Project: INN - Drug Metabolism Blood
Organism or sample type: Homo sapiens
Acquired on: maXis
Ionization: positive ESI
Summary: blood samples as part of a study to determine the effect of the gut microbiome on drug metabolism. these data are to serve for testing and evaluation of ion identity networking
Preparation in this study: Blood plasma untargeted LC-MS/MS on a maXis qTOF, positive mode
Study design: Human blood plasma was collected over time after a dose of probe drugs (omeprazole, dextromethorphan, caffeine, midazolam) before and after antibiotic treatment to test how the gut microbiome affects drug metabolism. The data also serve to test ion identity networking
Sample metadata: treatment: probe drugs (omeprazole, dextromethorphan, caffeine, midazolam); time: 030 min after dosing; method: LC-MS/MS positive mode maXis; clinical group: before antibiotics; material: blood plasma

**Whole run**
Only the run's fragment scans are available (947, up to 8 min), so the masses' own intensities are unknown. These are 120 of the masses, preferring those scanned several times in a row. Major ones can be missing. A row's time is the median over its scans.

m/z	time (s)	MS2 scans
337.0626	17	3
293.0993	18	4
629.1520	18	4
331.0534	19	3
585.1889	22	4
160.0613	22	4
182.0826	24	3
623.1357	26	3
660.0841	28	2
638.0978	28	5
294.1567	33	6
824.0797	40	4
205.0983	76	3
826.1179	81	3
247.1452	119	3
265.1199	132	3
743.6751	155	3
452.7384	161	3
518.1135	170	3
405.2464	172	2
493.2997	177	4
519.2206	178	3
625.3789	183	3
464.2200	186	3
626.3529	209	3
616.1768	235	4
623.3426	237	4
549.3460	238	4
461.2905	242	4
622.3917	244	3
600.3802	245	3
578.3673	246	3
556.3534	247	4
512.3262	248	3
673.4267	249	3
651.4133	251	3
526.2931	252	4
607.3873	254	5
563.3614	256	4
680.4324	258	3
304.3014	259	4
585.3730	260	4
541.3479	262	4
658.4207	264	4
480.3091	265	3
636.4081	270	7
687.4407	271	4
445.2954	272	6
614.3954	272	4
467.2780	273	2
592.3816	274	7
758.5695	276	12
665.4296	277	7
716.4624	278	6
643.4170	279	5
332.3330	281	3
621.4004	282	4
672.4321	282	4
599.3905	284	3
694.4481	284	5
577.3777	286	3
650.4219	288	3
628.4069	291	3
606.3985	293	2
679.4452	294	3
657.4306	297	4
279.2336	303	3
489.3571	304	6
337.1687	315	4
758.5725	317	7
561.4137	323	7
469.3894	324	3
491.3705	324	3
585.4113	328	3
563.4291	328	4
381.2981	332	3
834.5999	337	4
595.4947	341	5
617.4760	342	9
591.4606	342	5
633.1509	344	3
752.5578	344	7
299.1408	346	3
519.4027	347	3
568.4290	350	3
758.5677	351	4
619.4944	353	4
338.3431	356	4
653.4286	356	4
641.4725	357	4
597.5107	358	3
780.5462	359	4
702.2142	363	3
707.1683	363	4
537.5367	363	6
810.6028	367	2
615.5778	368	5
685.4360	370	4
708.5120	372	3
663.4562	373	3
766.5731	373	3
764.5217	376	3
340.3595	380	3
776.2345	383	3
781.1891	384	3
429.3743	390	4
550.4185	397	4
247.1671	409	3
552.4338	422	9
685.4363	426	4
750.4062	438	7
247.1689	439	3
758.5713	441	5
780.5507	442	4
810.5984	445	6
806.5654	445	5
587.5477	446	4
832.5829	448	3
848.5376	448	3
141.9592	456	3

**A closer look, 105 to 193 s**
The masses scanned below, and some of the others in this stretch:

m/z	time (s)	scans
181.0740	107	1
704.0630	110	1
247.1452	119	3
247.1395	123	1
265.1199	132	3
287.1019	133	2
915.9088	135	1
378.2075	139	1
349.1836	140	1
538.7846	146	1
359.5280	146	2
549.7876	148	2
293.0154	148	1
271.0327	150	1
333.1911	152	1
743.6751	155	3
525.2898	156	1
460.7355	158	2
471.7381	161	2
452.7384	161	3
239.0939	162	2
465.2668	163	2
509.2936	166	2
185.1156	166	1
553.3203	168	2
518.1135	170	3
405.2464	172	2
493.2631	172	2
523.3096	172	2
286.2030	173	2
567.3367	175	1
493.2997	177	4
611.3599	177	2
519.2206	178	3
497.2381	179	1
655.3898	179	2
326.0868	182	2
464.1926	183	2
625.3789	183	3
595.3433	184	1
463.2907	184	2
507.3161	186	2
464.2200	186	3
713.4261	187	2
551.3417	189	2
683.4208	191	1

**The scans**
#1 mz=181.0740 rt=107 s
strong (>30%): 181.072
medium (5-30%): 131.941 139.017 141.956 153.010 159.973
Best ion formula, uncertain: C7H9N4O2+. This scan alone may not settle the call.

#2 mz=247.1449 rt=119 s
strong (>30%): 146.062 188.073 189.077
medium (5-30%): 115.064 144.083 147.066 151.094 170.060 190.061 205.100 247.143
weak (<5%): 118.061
Ion formula C14H19N2O2+; adduct and structure open. This scan alone may not settle the call. Some main peaks are unassigned, so the spectrum may be mixed.

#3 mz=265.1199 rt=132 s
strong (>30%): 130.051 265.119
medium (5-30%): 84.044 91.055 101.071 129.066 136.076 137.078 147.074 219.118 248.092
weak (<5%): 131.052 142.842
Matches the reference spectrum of Phenylacetylglutamine. Formula C13H16N2O4, ion [M+H]+, structure O=C(O)C(CCC(N)=O)NC(=O)Cc1ccccc1. Compound class: Carboxylic acids and derivatives.
Peaks:
- 84.044 C4H6NO+
- 91.055 C7H7+ benzyl/tropylium
- 101.071 C4H9N2O+
- 129.066 C5H9N2O2+
- 130.051 C5H8NO3+ (piece *C(CCC(N)=O)C(=O)O)
- 136.076 C8H10NO+ (piece *NC(=O)Cc1ccccc1)
- 248.092 C13H14NO4+
- 265.119 C13H17N2O4+ (precursor)

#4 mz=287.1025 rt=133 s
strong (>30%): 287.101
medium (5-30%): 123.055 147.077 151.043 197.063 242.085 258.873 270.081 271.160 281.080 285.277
Comes out with scan 3, and together they fit one molecule, C13H16N2O4, as [M+H]+ there and [M+Na]+ here. That would make the ion C13H16N2NaO4+.

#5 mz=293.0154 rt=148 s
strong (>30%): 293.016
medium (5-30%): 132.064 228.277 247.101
[M+Na]+ of C9H10N4O2S2, probably sulfamethizole, Cc1nnc(NS(=O)(=O)c2ccc(N)cc2)s1. Estimated probability 0.87. Class: Benzene and substituted derivatives. Another ion of the same compound would help confirm this.

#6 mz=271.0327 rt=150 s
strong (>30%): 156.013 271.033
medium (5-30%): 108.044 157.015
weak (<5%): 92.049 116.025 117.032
Comes out with scan 5, and the two masses fit one molecule, C9H10N4O2S2, as [M+Na]+ there and [M+H]+ here. [M+H]+, C9H10N4O2S2, s1c(C)nnc1NS(=O)(=O)c1ccc(N)cc1, sulfamethizole [level 2].
Peaks:
- 92.049 C6H6N+ (piece *c1ccc(N)cc1)
- 108.044 C6H6NO+
- 156.013 C6H6NO2S+ (piece *S(=O)(=O)c1ccc(N)cc1)
- 271.033 C9H11N4O2S2+ (precursor)

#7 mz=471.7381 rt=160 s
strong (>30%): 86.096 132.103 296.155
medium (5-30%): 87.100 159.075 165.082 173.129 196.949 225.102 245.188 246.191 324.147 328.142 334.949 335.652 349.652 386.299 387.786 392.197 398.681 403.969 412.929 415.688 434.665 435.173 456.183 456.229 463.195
By mass alone: 86.096 C5H12N+. Possible markers: 86.096 (leucine or isoleucine immonium).

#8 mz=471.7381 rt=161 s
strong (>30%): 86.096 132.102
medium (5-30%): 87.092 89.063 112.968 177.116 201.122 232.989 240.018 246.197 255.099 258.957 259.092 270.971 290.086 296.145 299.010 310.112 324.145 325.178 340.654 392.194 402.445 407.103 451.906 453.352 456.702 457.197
By mass alone: 87.092 C4H11N2+, 86.096 C5H12N+. Possible markers: 86.096 (leucine or isoleucine immonium).

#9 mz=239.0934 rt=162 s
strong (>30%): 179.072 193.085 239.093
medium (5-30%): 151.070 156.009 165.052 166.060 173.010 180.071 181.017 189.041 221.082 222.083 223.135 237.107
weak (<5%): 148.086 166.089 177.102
Ion C12H15O5+, likely [M+H]+ of C12H14O5; structure open. This scan alone may not settle the call. Estimated probability 0.90.
Peaks:
- 179.072 C10H11O3+
- 193.085 C11H13O3+
- 221.082 C12H13O4+
- 239.093 C12H15O5+ (precursor)
Chance of each structure for C12H14O5 [M+H]+:
- 3-carboxy-4-methyl-5-propylene-2-furanpropanoic acid, CC=Cc1oc(CCC(=O)O)c(C(=O)O)c1C (0.19)
- 3,4-dimethyl-5-carboxyethyl-2-furanacrylic acid, Cc1c(C=CC(=O)O)oc(CCC(=O)O)c1C (0.04)
- not listed (0.77)

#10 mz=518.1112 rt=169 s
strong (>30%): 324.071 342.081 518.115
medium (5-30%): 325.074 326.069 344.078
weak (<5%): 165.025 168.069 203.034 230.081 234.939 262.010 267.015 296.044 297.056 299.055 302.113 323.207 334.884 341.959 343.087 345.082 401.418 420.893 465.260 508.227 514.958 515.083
[M+H]+ of C24H21ClFN3O7; a weak lead is 1-hydroxymidazolam beta-glucuronide, O=C(O)C1OC(OCc2ncc3n2-c2ccc(Cl)cc2C(c2ccccc2F)=NC3)C(O)C(O)C1O or something close to it. Estimated probability 0.65. Class: Benzodiazepines.
Peaks:
- 168.069 C5H12ClFN3+
- 324.071 C18H12ClFN3+
- 342.081 C18H14ClFN3O+
- 518.115 C24H22ClFN3O7+ (precursor)

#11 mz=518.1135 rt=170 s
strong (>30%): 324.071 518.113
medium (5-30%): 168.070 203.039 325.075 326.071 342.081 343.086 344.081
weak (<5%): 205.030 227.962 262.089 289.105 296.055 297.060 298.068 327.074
[M+H]+ of C24H21ClFN3O7; a weak lead is 1-hydroxymidazolam beta-glucuronide, O=C(O)C1OC(OCc2ncc3n2-c2ccc(Cl)cc2C(c2ccccc2F)=NC3)C(O)C(O)C1O or something close to it. Estimated probability 0.66. Class: Benzodiazepines.
Peaks:
- 168.070 C5H12ClFN3+
- 297.060 C17H11ClFN2+
- 342.081 C18H14ClFN3O+
- 518.113 C24H22ClFN3O7+ (precursor)

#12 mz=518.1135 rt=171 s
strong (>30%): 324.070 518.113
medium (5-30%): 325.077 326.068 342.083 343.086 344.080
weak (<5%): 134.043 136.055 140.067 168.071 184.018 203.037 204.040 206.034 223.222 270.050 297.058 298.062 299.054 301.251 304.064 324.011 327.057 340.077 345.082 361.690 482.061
[M+H]+ of C24H21ClFN3O7; a weak lead is 1-hydroxymidazolam beta-glucuronide, O=C(O)C1OC(OCc2ncc3n2-c2ccc(Cl)cc2C(c2ccccc2F)=NC3)C(O)C(O)C1O or something close to it. Estimated probability 0.65. Class: Benzodiazepines.

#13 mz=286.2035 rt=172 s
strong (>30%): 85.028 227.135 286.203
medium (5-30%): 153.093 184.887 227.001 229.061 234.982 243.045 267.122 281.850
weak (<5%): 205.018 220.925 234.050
Best ion formula, uncertain: C15H28NO4+. Estimated probability 0.51.
Peaks:
- 85.028 C4H5O2+
- 153.093 C9H13O2+
- 286.203 C15H28NO4+ (precursor)

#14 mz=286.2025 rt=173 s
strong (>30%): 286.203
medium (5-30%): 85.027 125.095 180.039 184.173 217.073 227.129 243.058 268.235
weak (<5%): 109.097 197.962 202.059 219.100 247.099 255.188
Best ion formula, uncertain: C15H28NO4+.

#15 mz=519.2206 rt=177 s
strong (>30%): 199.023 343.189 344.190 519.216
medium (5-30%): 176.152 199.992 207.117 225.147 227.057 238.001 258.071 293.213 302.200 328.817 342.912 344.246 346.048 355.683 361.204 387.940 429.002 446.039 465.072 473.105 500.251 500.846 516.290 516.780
Best ion formula, uncertain: C25H36NaO10+. Estimated probability 0.61.
Peaks:
- 227.057 C10H11O6+
- 293.213 C18H29O3+
- 343.189 C19H28NaO4+
- 361.204 C21H29O5+
- 519.216 C25H36NaO10+ (precursor)

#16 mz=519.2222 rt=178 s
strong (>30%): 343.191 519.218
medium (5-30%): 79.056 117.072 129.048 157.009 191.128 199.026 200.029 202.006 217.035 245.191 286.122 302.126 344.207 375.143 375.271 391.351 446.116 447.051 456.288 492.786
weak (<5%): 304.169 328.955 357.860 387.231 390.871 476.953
Best ion formula, uncertain: C25H36NaO10+. This scan alone may not settle the call. Estimated probability 0.71.
Peaks:
- 191.128 C9H19O4+
- 199.026 C8H7O6+
- 217.035 C8H9O7+
- 245.191 C17H25O+
- 519.218 C25H36NaO10+ (precursor)

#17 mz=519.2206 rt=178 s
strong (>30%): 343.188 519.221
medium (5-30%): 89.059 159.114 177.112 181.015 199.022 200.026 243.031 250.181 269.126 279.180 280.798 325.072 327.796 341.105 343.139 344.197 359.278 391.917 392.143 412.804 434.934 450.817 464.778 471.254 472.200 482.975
Best ion formula, uncertain: C25H36NaO10+. Estimated probability 0.72.
Peaks:
- 89.059 C4H9O2+
- 177.112 C8H17O4+
- 181.015 C8H5O5+
- 243.031 C13H7O5+
- 269.126 C10H21O8+
- 279.180 C13H27O6+
- 343.188 C19H28NaO4+
- 519.221 C25H36NaO10+ (precursor)

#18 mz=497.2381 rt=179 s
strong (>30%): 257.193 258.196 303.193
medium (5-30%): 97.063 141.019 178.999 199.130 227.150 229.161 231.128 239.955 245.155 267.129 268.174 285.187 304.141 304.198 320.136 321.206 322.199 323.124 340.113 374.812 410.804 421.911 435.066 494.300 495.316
Best ion formula, uncertain: C25H37O10+. Estimated probability 0.81.
Peaks:
- 97.063 C6H9O+
- 141.019 C6H5O4+
- 229.161 C16H21O+
- 245.155 C16H21O2+
- 257.193 C18H25O+
- 285.187 C19H25O2+
- 303.193 C19H27O3+
- 321.206 C19H29O4+

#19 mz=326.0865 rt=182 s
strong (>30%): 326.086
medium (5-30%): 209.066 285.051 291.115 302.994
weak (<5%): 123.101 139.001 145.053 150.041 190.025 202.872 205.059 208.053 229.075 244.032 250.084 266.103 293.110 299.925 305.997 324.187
[M+H]+ of C18H13ClFN3, probably Midazolam, Cc1ncc2n1-c1ccc(Cl)cc1C(c1ccccc1F)=NC2.

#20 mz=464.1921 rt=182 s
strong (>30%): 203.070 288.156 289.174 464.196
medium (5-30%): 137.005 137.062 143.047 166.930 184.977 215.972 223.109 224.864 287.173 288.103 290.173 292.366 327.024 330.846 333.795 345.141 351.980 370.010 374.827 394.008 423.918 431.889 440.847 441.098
Ion C23H30NO9+, likely [M+H]+ of C23H29NO9; structure open. This scan alone may not settle the call. Estimated probability 0.90.
Peaks:
- 203.070 C12H11O3+
- 290.173 C17H24NO3+
- 464.196 C23H30NO9+ (precursor)
Chance of each structure for C23H29NO9 [M+H]+:
- COc1cc(C=CC=CC(=O)N2CCCCC2)ccc1OC1OC(C(=O)O)C(O)C(O)C1O (in silico) (0.18)
- not listed (0.82)

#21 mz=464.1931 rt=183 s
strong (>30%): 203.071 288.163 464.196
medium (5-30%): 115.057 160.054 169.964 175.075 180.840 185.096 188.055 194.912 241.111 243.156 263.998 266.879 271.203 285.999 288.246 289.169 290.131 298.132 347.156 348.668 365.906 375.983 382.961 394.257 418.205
Ion C23H30NO9+, likely [M+H]+ of C23H29NO9; structure open. This scan alone may not settle the call. Estimated probability 0.90.
Peaks:
- 175.075 C11H11O2+
- 185.096 C13H13O+
- 188.055 C7H10NO5+
- 203.071 C12H11O3+
- 271.203 C19H27O+
- 288.163 C17H22NO3+
- 298.132 C14H20NO6+
- 464.196 C23H30NO9+ (precursor)
Chance of each structure for C23H29NO9 [M+H]+:
- COc1cc(C=CC=CC(=O)N2CCCCC2)ccc1OC1OC(C(=O)O)C(O)C(O)C1O (in silico) (0.18)
- not listed (0.82)

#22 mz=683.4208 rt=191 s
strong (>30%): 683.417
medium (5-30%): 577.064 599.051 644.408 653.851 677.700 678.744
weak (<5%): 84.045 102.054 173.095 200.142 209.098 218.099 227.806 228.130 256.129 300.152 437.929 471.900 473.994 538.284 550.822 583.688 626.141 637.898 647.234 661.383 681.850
By mass alone: 102.054 C4H8NO2+, 84.045 C4H6NO+. Possible markers: 84.045 (glutamate or glutamine fragment).

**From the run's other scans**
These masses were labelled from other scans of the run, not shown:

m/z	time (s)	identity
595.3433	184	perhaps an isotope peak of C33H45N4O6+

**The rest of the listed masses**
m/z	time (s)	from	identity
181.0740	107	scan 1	tentatively C7H9N4O2+
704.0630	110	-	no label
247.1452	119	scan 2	probably C14H19N2O2+ (the spectrum may be mixed)
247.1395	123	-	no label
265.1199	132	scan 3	putatively Phenylacetylglutamine, C13H16N2O4 [M+H]+
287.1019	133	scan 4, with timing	probably [M+Na]+ of the molecule that gives 265.1199 (putatively Phenylacetylglutamine)
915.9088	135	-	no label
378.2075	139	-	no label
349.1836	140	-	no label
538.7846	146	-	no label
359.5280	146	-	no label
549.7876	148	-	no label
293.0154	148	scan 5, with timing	probably [M+Na]+ of the molecule that gives 271.0327 (putatively sulfamethizole), often an added standard
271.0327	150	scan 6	putatively sulfamethizole, C9H10N4O2S2 [M+H]+, often an added standard
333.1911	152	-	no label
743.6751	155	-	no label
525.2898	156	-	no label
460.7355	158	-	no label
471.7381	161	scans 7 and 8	no label
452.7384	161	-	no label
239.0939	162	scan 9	probably C12H14O5 [M+H]+
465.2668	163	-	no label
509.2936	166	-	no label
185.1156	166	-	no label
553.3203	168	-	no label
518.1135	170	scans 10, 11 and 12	tentatively 1-hydroxymidazolam beta-glucuronide or an isomer, C24H21ClFN3O7 [M+H]+
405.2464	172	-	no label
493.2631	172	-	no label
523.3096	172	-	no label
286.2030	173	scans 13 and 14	tentatively C15H28NO4+
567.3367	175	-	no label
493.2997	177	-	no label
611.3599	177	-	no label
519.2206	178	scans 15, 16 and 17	tentatively C25H36NaO10+
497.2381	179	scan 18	tentatively C25H37O10+
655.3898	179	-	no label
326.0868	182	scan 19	likely Midazolam, C18H13ClFN3 [M+H]+
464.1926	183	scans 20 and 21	probably C23H29NO9 [M+H]+
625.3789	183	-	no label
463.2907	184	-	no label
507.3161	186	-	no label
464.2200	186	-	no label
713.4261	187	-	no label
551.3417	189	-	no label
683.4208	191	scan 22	no label

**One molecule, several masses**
- At 132 s, 2 masses probably come from one molecule, putatively Phenylacetylglutamine (C13H16N2O4): 265.1199 [M+H]+ and 287.1019 [M+Na]+.
- At 150 s, 2 masses probably come from one molecule, putatively sulfamethizole (C9H10N4O2S2), often an added standard: 271.0327 [M+H]+ and 293.0154 [M+Na]+.